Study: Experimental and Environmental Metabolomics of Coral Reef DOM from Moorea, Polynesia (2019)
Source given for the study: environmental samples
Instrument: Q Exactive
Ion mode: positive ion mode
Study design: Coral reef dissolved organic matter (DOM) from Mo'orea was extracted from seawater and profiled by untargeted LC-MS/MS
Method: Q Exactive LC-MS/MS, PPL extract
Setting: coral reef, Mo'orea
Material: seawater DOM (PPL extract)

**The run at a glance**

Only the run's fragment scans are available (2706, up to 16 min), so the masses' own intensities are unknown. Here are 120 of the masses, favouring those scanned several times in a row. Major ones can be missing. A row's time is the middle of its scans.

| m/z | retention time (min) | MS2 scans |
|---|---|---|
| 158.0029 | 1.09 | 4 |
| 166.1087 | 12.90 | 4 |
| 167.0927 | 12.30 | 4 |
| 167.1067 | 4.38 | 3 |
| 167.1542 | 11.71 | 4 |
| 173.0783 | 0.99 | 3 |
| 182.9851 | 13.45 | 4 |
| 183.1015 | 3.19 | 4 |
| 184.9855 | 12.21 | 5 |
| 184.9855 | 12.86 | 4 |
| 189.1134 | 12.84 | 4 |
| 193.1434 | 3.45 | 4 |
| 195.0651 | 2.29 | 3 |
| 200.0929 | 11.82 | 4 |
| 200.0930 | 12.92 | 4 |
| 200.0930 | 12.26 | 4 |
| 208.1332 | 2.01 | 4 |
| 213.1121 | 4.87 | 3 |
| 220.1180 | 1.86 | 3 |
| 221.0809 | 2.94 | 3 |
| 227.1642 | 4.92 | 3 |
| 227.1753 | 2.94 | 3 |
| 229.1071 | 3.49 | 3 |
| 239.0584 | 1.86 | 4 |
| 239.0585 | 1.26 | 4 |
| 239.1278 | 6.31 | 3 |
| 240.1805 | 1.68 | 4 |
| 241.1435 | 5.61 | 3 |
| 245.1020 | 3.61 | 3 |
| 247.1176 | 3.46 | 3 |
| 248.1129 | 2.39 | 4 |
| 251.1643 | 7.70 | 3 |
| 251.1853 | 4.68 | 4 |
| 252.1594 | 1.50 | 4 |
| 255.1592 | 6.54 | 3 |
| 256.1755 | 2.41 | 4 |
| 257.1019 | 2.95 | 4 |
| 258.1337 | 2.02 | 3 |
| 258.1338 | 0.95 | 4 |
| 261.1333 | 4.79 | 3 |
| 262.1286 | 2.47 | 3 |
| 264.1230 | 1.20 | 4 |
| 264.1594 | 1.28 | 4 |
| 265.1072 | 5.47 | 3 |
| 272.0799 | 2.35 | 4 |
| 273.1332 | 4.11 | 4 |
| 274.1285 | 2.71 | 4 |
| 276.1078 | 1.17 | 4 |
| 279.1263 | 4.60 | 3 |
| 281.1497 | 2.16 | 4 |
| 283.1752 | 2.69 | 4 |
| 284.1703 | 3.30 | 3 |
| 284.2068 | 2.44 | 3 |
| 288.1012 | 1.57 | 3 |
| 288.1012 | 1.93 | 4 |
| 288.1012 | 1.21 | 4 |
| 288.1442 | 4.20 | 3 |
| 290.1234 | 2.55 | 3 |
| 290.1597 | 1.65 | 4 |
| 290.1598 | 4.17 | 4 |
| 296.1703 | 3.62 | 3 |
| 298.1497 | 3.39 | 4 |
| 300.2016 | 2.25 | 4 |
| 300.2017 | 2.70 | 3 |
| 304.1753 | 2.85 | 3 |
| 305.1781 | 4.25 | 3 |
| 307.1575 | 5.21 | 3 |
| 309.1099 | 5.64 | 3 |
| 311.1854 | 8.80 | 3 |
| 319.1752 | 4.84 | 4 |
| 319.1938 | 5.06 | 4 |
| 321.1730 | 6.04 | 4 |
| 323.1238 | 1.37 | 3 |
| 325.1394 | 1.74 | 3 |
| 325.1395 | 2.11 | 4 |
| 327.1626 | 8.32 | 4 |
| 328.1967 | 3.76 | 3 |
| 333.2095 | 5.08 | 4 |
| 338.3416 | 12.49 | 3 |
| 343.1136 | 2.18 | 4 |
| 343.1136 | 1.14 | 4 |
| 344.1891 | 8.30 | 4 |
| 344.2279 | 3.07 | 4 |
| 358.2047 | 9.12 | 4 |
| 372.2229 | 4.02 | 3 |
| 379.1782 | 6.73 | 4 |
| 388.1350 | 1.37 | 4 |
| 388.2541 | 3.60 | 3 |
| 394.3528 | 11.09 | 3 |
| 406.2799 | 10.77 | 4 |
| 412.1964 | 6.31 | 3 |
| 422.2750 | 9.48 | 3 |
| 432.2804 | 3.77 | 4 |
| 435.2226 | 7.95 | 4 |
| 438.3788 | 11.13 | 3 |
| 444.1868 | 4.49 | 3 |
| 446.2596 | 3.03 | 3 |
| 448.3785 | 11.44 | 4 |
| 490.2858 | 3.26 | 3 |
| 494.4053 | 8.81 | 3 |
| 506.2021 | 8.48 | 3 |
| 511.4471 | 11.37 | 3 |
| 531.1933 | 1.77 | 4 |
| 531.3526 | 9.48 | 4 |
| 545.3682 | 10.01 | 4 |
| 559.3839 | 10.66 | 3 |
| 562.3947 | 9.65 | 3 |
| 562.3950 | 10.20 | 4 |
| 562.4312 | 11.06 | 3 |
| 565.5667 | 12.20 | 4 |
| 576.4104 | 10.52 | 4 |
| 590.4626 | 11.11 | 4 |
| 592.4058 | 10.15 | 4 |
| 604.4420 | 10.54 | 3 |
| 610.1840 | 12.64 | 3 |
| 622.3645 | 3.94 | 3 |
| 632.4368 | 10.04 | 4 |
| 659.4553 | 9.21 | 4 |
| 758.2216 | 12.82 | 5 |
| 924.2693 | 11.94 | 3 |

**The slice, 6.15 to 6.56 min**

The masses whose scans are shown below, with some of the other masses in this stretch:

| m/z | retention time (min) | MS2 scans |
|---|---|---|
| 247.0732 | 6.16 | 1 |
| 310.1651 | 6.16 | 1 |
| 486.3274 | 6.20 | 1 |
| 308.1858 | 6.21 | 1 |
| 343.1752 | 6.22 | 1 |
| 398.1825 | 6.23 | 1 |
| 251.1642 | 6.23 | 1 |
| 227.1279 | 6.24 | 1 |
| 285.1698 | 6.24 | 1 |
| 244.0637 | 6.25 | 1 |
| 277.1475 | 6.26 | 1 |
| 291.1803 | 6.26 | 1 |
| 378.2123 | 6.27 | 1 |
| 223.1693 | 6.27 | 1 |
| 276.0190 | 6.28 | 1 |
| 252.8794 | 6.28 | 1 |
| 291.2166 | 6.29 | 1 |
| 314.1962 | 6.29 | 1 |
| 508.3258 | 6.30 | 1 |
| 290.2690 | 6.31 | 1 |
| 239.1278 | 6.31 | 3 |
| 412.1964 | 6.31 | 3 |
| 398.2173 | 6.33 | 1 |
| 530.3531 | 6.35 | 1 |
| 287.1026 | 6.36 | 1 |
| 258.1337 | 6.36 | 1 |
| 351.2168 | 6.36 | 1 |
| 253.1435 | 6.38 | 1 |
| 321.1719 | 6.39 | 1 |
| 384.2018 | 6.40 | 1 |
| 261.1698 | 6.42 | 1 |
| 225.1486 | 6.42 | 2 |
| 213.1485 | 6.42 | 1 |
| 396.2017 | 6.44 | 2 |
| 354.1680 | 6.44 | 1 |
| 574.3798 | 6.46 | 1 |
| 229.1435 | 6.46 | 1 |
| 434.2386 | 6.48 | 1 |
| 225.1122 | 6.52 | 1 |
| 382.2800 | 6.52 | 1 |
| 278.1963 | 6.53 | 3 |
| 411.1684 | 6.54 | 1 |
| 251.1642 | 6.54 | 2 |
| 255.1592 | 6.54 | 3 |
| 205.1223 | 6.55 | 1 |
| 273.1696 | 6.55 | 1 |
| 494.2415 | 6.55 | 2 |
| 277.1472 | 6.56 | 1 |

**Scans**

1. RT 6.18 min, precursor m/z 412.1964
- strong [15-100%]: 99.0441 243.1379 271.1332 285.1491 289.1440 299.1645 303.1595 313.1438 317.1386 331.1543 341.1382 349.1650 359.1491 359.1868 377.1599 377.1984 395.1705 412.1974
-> C20H30NO8+; most likely C20H26O8 as [M+NH4]+. No structure assigned.
Annotated peaks: 99.0441 = C5H7O2+; 243.1379 = C16H19O2+ loss of C4H11NO6; 271.1332 = C17H19O3+; 285.1491 = C18H21O3+; 289.1440 = C17H21O4+ loss of C3H9NO4; 299.1645 = C19H23O3+; 303.1595 = C18H23O4+ loss of C2H7NO4; 313.1438 = C19H21O4+; 317.1386 = C18H21O5+; 331.1543 = C19H23O5+; 341.1382 = C20H21O5+; 349.1650 = C19H25O6+ loss of CH5NO2; 359.1491 = C20H23O6+ loss of 2 H2O + NH3; 377.1599 = C20H25O7+ loss of H2O + NH3; 395.1705 = C20H27O8+ loss of NH3; 412.1974 = C20H30NO8+ (precursor)

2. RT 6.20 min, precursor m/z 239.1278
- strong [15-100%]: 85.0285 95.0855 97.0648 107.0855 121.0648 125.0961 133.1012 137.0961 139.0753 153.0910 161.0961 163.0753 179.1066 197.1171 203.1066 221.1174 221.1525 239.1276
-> The ion is C13H19O4+.
Annotated peaks: 85.0285 = C4H5O2+ loss of C9H14O2; 95.0855 = C7H11+ loss of C6H8O4; 97.0648 = C6H9O+ loss of C7H10O3; 107.0855 = C8H11+ loss of C5H8O4; 121.0648 = C8H9O+ loss of C5H10O3; 125.0961 = C8H13O+ loss of C5H6O3; 133.1012 = C10H13+ loss of C3H6O4; 137.0961 = C9H13O+ loss of C4H6O3; 139.0753 = C8H11O2+ loss of C5H8O2; 153.0910 = C9H13O2+ loss of C4H6O2; 161.0961 = C11H13O+ loss of C2H6O3; 163.0753 = C10H11O2+ loss of C3H8O2; 179.1066 = C11H15O2+ loss of C2H4O2; 197.1171 = C11H17O3+ loss of C2H2O; 203.1066 = C13H15O2+ loss of 2 H2O; 221.1174 = C13H17O3+ loss of H2O; 239.1276 = C13H19O4+ (precursor)

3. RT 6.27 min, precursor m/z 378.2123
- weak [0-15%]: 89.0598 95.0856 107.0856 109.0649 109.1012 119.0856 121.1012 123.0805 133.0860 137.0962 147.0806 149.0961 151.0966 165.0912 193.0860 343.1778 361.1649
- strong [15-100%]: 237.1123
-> C17H32NO8+; most likely C17H28O8 as [M+NH4]+. No structure assigned. Some main peaks are unassigned, so the spectrum may be mixed.

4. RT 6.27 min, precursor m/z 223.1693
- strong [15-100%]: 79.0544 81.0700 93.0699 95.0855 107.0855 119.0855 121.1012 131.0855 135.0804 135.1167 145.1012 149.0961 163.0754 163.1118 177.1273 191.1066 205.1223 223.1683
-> The ion is C14H23O2+.
Annotated peaks: 79.0544 = C6H7+ loss of C8H16O2; 81.0700 = C6H9+ loss of C8H14O2; 93.0699 = C7H9+ loss of C7H14O2; 95.0855 = C7H11+ loss of C7H12O2; 107.0855 = C8H11+ loss of C6H12O2; 119.0855 = C9H11+ loss of C5H12O2; 135.0804 = C9H11O+ loss of C5H12O; 135.1167 = C10H15+ loss of C4H8O2; 145.1012 = C11H13+; 149.0961 = C10H13O+ loss of C4H10O; 163.1118 = C11H15O+ loss of C3H8O; 177.1273 = C12H17O+ loss of C2H6O; 223.1683 = C14H23O2+ (precursor)

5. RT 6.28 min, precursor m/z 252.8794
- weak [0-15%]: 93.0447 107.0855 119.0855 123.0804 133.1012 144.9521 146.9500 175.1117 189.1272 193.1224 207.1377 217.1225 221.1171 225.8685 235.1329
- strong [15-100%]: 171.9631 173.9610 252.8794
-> Likely inorganic or metal-containing ion. A better scan would help confirm this.

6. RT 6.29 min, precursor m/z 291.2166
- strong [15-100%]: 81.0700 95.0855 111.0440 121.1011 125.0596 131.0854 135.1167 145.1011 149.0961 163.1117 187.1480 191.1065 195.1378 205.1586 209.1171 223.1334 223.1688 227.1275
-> Low-mass fragments fit 81.0700 C6H9+.

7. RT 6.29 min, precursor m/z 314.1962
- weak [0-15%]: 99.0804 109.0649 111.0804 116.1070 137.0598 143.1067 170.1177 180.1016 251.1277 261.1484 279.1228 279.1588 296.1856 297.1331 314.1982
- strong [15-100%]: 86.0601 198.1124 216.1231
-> The ion is C16H28NO5+.
Annotated peaks: 86.0601 = C4H8NO+; 109.0649 = C7H9O+; 116.1070 = C6H14NO+ loss of C10H14O4; 137.0598 = C8H9O2+ loss of C8H19NO3; 143.1067 = C8H15O2+ loss of C8H13NO3; 170.1177 = C9H16NO2+ loss of C7H12O3; 198.1124 = C10H16NO3+ loss of C6H12O2; 216.1231 = C10H18NO4+ loss of C6H10O; 279.1588 = C16H23O4+ loss of H2O + NH3; 314.1982 = C16H28NO5+ (precursor)

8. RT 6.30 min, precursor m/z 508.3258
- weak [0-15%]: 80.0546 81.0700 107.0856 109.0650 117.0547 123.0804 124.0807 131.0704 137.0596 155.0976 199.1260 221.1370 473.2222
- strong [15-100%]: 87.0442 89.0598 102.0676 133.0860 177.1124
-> Ion formula probably C28H46NO7+. A better scan would help confirm this.
Annotated peaks: 81.0700 = C6H9+; 87.0442 = C4H7O2+; 107.0856 = C8H11+; 109.0650 = C7H9O+; 117.0547 = C5H9O3+; 123.0804 = C8H11O+; 131.0704 = C6H11O3+; 137.0596 = C8H9O2+

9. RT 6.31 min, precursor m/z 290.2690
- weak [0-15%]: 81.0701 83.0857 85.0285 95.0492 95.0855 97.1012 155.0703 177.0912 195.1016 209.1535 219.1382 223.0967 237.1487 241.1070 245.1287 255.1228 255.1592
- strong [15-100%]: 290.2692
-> Low-mass fragments fit 85.0285 C4H5O2+, 83.0857 C6H11+, 81.0701 C6H9+.

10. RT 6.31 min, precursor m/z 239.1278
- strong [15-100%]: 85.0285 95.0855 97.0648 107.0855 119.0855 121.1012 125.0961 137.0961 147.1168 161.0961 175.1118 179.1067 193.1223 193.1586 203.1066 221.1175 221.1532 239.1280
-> C13H19O4+; most likely C13H18O4 as [M+H]+. No structure assigned.
Annotated peaks: 85.0285 = C4H5O2+ loss of C9H14O2; 95.0855 = C7H11+ loss of C6H8O4; 97.0648 = C6H9O+ loss of C7H10O3; 107.0855 = C8H11+ loss of C5H8O4; 119.0855 = C9H11+ loss of C4H8O4; 125.0961 = C8H13O+ loss of C5H6O3; 137.0961 = C9H13O+ loss of C4H6O3; 147.1168 = C11H15+ loss of C2H4O4; 161.0961 = C11H13O+ loss of C2H6O3; 175.1118 = C12H15O+ loss of CH2O2 + H2O; 179.1067 = C11H15O2+ loss of C2H4O2; 193.1223 = C12H17O2+ loss of CH2O2; 203.1066 = C13H15O2+ loss of 2 H2O; 221.1175 = C13H17O3+ loss of H2O; 239.1280 = C13H19O4+ (precursor)

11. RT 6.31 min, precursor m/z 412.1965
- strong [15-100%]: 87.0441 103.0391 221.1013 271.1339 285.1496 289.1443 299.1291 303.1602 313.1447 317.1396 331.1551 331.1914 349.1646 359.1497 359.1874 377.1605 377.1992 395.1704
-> C20H30NO8+; most likely C20H26O8 as [M+NH4]+. No structure assigned.
Annotated peaks: 87.0441 = C4H7O2+; 103.0391 = C4H7O3+; 221.1013 = C9H17O6+ loss of C11H13NO2; 271.1339 = C17H19O3+; 285.1496 = C18H21O3+; 289.1443 = C17H21O4+ loss of C3H9NO4; 303.1602 = C18H23O4+ loss of C2H7NO4; 331.1551 = C19H23O5+; 349.1646 = C19H25O6+ loss of CH5NO2; 359.1497 = C20H23O6+ loss of 2 H2O + NH3; 377.1605 = C20H25O7+ loss of H2O + NH3; 395.1704 = C20H27O8+ loss of NH3

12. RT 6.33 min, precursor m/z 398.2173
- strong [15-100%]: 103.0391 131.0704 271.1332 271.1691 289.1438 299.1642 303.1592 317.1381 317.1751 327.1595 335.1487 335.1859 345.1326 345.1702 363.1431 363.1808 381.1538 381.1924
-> C20H32NO7+; most likely C20H28O7 as [M+NH4]+. No structure assigned.
Annotated peaks: 103.0391 = C4H7O3+; 131.0704 = C6H11O3+; 271.1332 = C17H19O3+; 271.1691 = C18H23O2+; 289.1438 = C17H21O4+; 299.1642 = C19H23O3+; 303.1592 = C18H23O4+; 317.1381 = C18H21O5+; 317.1751 = C19H25O4+; 327.1595 = C20H23O4+; 335.1487 = C18H23O6+; 335.1859 = C19H27O5+ loss of CH5NO2; 345.1702 = C20H25O5+ loss of 2 H2O + NH3; 363.1808 = C20H27O6+ loss of H2O + NH3

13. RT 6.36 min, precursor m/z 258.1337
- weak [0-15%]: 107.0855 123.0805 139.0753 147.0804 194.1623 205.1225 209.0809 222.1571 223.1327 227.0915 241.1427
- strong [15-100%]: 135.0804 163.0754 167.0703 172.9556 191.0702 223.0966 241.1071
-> The ion is C12H20NO5+.
Annotated peaks: 107.0855 = C8H11+ loss of C4H9NO5; 135.0804 = C9H11O+ loss of C3H9NO4; 139.0753 = C8H11O2+ loss of C4H9NO3; 147.0804 = C10H11O+; 163.0754 = C10H11O2+; 167.0703 = C9H11O3+ loss of C3H9NO2; 191.0702 = C11H11O3+; 209.0809 = C11H13O4+; 223.0966 = C12H15O4+ loss of H2O + NH3; 227.0915 = C11H15O5+ loss of CH5N; 241.1071 = C12H17O5+ loss of NH3

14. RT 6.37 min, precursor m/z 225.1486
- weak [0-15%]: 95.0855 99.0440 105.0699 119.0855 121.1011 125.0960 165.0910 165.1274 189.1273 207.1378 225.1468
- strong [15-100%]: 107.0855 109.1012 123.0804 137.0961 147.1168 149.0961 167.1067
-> The ion is C13H21O3+.
Annotated peaks: 95.0855 = C7H11+ loss of C6H10O3; 99.0440 = C5H7O2+ loss of C8H14O; 105.0699 = C8H9+ loss of C5H12O3; 107.0855 = C8H11+ loss of C5H10O3; 109.1012 = C8H13+ loss of C5H8O3; 119.0855 = C9H11+ loss of C4H10O3; 123.0804 = C8H11O+ loss of C5H10O2; 125.0960 = C8H13O+ loss of C5H8O2; 137.0961 = C9H13O+ loss of C4H8O2; 147.1168 = C11H15+ loss of C2H6O3; 149.0961 = C10H13O+ loss of C3H8O2; 165.0910 = C10H13O2+ loss of C3H8O; 165.1274 = C11H17O+ loss of C2H4O2; 167.1067 = C10H15O2+ loss of C3H6O; 189.1273 = C13H17O+ loss of 2 H2O; 207.1378 = C13H19O2+ loss of H2O; 225.1468 = C13H21O3+ (precursor)

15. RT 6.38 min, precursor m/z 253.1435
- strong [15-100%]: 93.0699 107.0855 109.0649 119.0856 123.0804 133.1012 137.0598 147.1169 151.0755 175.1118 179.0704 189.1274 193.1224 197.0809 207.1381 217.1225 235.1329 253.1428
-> The ion is C14H21O4+.
Annotated peaks: 93.0699 = C7H9+ loss of C7H12O4; 107.0855 = C8H11+ loss of C6H10O4; 109.0649 = C7H9O+ loss of C7H12O3; 119.0856 = C9H11+ loss of C5H10O4; 123.0804 = C8H11O+ loss of C6H10O3; 133.1012 = C10H13+ loss of C4H8O4; 137.0598 = C8H9O2+ loss of C6H12O2; 147.1169 = C11H15+ loss of C3H6O4; 151.0755 = C9H11O2+ loss of C5H10O2; 175.1118 = C12H15O+ loss of C2H6O3; 179.0704 = C10H11O3+ loss of C4H10O; 189.1274 = C13H17O+ loss of CH2O2 + H2O; 193.1224 = C12H17O2+ loss of C2H4O2; 197.0809 = C10H13O4+ loss of C4H8; 207.1381 = C13H19O2+ loss of CH2O2; 217.1225 = C14H17O2+ loss of 2 H2O; 235.1329 = C14H19O3+ loss of H2O; 253.1428 = C14H21O4+ (precursor)

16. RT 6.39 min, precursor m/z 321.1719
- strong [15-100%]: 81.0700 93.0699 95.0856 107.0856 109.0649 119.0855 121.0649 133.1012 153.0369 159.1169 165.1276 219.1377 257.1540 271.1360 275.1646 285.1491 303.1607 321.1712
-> Losses from the precursor: H2O to 303.1607. Low-mass fragments fit 165.1276 C11H17O+, 159.1169 C12H15+, 133.1012 C10H13+, 121.0649 C8H9O+, 119.0855 C9H11+, 109.0649 C7H9O+, 107.0856 C8H11+, 95.0856 C7H11+, 93.0699 C7H9+, 81.0700 C6H9+.

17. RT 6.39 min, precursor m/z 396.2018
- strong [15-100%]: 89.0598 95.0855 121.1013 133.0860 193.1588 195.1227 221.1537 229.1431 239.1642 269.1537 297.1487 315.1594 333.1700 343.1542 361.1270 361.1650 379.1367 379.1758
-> C20H30NO7+; most likely C20H26O7 as [M+NH4]+. No structure assigned.
Annotated peaks: 89.0598 = C4H9O2+; 95.0855 = C7H11+; 133.0860 = C6H13O3+; 193.1588 = C13H21O+; 195.1227 = C8H19O5+; 221.1537 = C14H21O2+ loss of C6H9NO5; 229.1431 = C12H21O4+ loss of C8H9NO3; 239.1642 = C14H23O3+ loss of C6H7NO4; 269.1537 = C18H21O2+; 297.1487 = C19H21O3+; 315.1594 = C19H23O4+; 333.1700 = C19H25O5+ loss of CH5NO2; 343.1542 = C20H23O5+ loss of 2 H2O + NH3; 361.1650 = C20H25O6+ loss of H2O + NH3; 379.1758 = C20H27O7+ loss of NH3
Structure candidates for C20H26O7 [M+NH4]+, most likely first: Chaparrinone, CC1=CC(=O)C(O)C2(C)C1CC1OC(=O)CC3C(C)C(O)C4(O)OCC13C42: 19%; CC1COC2CC34C5CC(C(C)(C)C)C36CC(=O)OC6OC4(C(=O)O5)C12O: 12%; CC1CC(C)(O)C(=O)C2CC3C(O)C4(C)OC25C(C(=O)OC35CC4C)C1=O: 4%; Homoabyssomicin A, CC1CC23OC(=O)C4C5(O)OC(C)(CC5C)C(=O)C5CC2C(O)C1(C)OC543: 4%; CC1COC2C1C13OC4OC(=O)CC45C(C(C)(C)C)CC(OC1=O)C35C2O: 3%; something else: 58%

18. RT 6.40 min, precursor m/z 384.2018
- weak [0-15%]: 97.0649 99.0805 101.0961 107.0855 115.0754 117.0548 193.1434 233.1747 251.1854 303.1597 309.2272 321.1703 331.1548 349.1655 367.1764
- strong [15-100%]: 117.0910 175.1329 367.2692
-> C19H30NO7+; most likely C19H26O7 as [M+NH4]+. No structure assigned.
Annotated peaks: 99.0805 = C6H11O+; 115.0754 = C6H11O2+; 117.0910 = C6H13O2+; 175.1329 = C9H19O3+; 233.1747 = C12H25O4+ loss of C7H5NO3

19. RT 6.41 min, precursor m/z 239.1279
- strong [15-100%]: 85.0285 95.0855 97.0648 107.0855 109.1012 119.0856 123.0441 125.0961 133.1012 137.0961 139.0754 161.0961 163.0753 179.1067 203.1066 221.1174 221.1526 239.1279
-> C13H19O4+; most likely C13H18O4 as [M+H]+. No structure assigned.
Annotated peaks: 85.0285 = C4H5O2+ loss of C9H14O2; 95.0855 = C7H11+ loss of C6H8O4; 97.0648 = C6H9O+ loss of C7H10O3; 107.0855 = C8H11+ loss of C5H8O4; 109.1012 = C8H13+ loss of C5H6O4; 119.0856 = C9H11+ loss of C4H8O4; 123.0441 = C7H7O2+ loss of C6H12O2; 125.0961 = C8H13O+ loss of C5H6O3; 133.1012 = C10H13+ loss of C3H6O4; 137.0961 = C9H13O+ loss of C4H6O3; 139.0754 = C8H11O2+ loss of C5H8O2; 161.0961 = C11H13O+ loss of C2H6O3; 163.0753 = C10H11O2+ loss of C3H8O2; 179.1067 = C11H15O2+ loss of C2H4O2; 203.1066 = C13H15O2+ loss of 2 H2O; 221.1174 = C13H17O3+ loss of H2O; 239.1279 = C13H19O4+ (precursor)

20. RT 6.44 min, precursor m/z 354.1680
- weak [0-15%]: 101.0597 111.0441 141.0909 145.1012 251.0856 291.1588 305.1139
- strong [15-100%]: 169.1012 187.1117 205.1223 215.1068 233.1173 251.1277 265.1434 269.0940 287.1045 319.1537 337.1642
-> Candidate ion formulas, none certain: C14H29NO7P+ 0.29. Low-mass fragments fit 169.1012 C13H13+, 145.1012 C11H13+, 141.0909 C8H13O2+, 111.0441 C6H7O2+, 101.0597 C5H9O2+.

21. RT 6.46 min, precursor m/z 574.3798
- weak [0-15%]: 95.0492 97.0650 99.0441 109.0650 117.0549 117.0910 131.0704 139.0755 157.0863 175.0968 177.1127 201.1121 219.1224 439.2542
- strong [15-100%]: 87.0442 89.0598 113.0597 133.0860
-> C26H56NO12+; most likely C26H52O12 as [M+NH4]+. No structure assigned.
Annotated peaks: 87.0442 = C4H7O2+; 89.0598 = C4H9O2+; 95.0492 = C6H7O+; 99.0441 = C5H7O2+; 113.0597 = C6H9O2+; 117.0910 = C6H13O2+; 131.0704 = C6H11O3+; 133.0860 = C6H13O3+; 157.0863 = C8H13O3+; 175.0968 = C8H15O4+; 177.1127 = C8H17O4+
Structure candidates for C26H52O12 [M+NH4]+, most likely first: CCCCOCCOCCOCCOCCOCCOCCOCCOCCOCCOCCOC(C)=O: 11%; something else: 89%

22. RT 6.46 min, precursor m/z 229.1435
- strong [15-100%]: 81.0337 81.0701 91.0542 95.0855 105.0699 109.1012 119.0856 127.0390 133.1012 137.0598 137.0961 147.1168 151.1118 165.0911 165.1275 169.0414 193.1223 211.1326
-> The ion is C12H21O4+.
Annotated peaks: 81.0337 = C5H5O+ loss of C7H16O3; 81.0701 = C6H9+ loss of C6H12O4; 91.0542 = C7H7+; 95.0855 = C7H11+ loss of C5H10O4; 105.0699 = C8H9+; 109.1012 = C8H13+ loss of C4H8O4; 119.0856 = C9H11+; 127.0390 = C6H7O3+ loss of C6H14O; 133.1012 = C10H13+; 137.0961 = C9H13O+ loss of C3H8O3; 147.1168 = C11H15+; 151.1118 = C10H15O+ loss of C2H6O3; 165.0911 = C10H13O2+; 165.1275 = C11H17O+ loss of CH2O2 + H2O; 193.1223 = C12H17O2+ loss of 2 H2O; 211.1326 = C12H19O3+ loss of H2O

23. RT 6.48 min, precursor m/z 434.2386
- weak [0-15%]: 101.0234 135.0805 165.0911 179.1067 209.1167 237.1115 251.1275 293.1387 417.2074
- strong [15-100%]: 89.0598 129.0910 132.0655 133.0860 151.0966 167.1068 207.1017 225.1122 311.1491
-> C20H36NO9+; most likely C20H32O9 as [M+NH4]+. No structure assigned.
Annotated peaks: 89.0598 = C4H9O2+; 101.0234 = C4H5O3+; 129.0910 = C7H13O2+; 133.0860 = C6H13O3+; 135.0805 = C9H11O+; 151.0966 = C6H15O4+; 165.0911 = C10H13O2+; 167.1068 = C10H15O2+; 179.1067 = C11H15O2+; 207.1017 = C12H15O3+; 209.1167 = C12H17O3+; 225.1122 = C12H17O4+; 237.1115 = C13H17O4+

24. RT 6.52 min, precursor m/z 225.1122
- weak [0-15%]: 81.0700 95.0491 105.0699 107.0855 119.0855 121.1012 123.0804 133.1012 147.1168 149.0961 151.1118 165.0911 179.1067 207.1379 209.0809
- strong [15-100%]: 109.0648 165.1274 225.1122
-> The ion is C12H17O4+.
Annotated peaks: 81.0700 = C6H9+ loss of C6H8O4; 95.0491 = C6H7O+ loss of C6H10O3; 105.0699 = C8H9+ loss of C4H8O4; 107.0855 = C8H11+ loss of C4H6O4; 109.0648 = C7H9O+ loss of C5H8O3; 119.0855 = C9H11+ loss of C3H6O4; 123.0804 = C8H11O+ loss of C4H6O3; 133.1012 = C10H13+ loss of C2H4O4; 147.1168 = C11H15+ loss of CH2O4; 149.0961 = C10H13O+ loss of C2H4O3; 151.1118 = C10H15O+ loss of C2H2O3; 165.0911 = C10H13O2+ loss of C2H4O2; 179.1067 = C11H15O2+ loss of CH2O2; 209.0809 = C11H13O4+ loss of CH4; 225.1122 = C12H17O4+ (precursor)

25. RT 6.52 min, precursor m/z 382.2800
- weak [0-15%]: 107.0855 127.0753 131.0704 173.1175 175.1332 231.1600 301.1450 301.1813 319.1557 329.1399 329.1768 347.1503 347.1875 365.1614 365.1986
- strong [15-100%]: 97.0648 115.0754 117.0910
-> C18H40NO7+; most likely C18H36O7 as [M+NH4]+. No structure assigned.
Annotated peaks: 97.0648 = C6H9O+; 115.0754 = C6H11O2+; 117.0910 = C6H13O2+; 127.0753 = C7H11O2+; 131.0704 = C6H11O3+; 173.1175 = C9H17O3+; 175.1332 = C9H19O3+
Structure candidates for C18H36O7 [M+NH4]+, most likely first: CC(O)COC(C)COC(C)COC(C)COC(C)COCC1CO1 (in silico): 7%; CC(O)COC(C)COCC(C)OCC(C)OCC1COC(C)(C)O1: 4%; CC(=O)COCC(C)OCC(C)OCC(C)OCC(C)OCC(C)O (in silico): 3%; something else: 86%

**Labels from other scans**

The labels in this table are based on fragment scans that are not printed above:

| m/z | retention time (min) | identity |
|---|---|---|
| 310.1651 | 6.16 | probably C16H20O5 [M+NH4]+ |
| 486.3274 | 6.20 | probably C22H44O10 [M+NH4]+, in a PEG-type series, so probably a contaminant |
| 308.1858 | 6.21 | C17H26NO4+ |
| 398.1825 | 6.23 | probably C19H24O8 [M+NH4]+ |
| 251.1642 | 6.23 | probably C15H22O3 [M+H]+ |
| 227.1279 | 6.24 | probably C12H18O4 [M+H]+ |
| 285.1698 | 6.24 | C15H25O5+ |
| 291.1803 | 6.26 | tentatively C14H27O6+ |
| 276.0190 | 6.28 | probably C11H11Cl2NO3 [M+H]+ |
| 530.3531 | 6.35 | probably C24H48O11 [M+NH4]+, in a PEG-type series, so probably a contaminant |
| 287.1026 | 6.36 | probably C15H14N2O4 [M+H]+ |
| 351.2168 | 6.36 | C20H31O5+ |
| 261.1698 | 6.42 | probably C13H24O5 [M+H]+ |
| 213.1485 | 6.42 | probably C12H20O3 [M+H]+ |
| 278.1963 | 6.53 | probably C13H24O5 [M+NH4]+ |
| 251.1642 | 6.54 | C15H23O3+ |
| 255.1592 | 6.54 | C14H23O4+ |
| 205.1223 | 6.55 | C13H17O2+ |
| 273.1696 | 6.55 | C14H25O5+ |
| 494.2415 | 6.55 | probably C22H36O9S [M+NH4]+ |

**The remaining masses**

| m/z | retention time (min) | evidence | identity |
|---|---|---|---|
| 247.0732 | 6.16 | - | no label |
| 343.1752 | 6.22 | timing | probably [M+H-H2O]+ of the molecule that gives 378.2123 (C17H28O8) |
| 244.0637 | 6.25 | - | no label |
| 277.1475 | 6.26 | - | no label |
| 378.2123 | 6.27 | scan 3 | probably C17H28O8 [M+NH4]+ (the spectrum may be mixed) |
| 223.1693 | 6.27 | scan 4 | C14H23O2+ |
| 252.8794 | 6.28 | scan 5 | probably an inorganic or metal-containing ion |
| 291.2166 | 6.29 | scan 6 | no label |
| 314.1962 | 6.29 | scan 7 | C16H28NO5+ |
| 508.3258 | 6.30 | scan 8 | tentatively C28H46NO7+ |
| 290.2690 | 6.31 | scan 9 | no label |
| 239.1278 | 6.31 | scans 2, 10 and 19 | probably C13H18O4 [M+H]+ |
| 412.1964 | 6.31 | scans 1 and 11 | probably C20H26O8 [M+NH4]+ |
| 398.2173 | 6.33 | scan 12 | probably C20H28O7 [M+NH4]+ |
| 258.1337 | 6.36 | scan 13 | C12H20NO5+ |
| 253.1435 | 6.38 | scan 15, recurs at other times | C14H21O4+ (perhaps background, or a peak's tail) |
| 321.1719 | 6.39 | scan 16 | no label |
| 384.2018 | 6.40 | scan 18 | probably C19H26O7 [M+NH4]+ |
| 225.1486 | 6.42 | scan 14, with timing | probably [M+H-2H2O]+ of the molecule that gives 261.1698 (C13H24O5) |
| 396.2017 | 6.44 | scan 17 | probably C20H26O7 [M+NH4]+ |
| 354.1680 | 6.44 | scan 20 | no label |
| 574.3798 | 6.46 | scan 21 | probably C26H52O12 [M+NH4]+, in a PEG-type series, so probably a contaminant |
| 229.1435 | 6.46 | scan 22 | C12H21O4+ |
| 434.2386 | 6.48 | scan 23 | probably C20H32O9 [M+NH4]+ |
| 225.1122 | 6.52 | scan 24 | C12H17O4+ |
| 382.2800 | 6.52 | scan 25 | probably C18H36O7 [M+NH4]+ |
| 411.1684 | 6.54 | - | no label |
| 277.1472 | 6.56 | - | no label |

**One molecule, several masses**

- At 6.27 min, 2 masses probably come from one molecule, C17H28O8: 378.2123 [M+NH4]+ and 343.1752 [M+H-H2O]+.
- At 6.42 min, 2 masses probably come from one molecule, C13H24O5: 261.1698 [M+H]+ and 225.1486 [M+H-2H2O]+.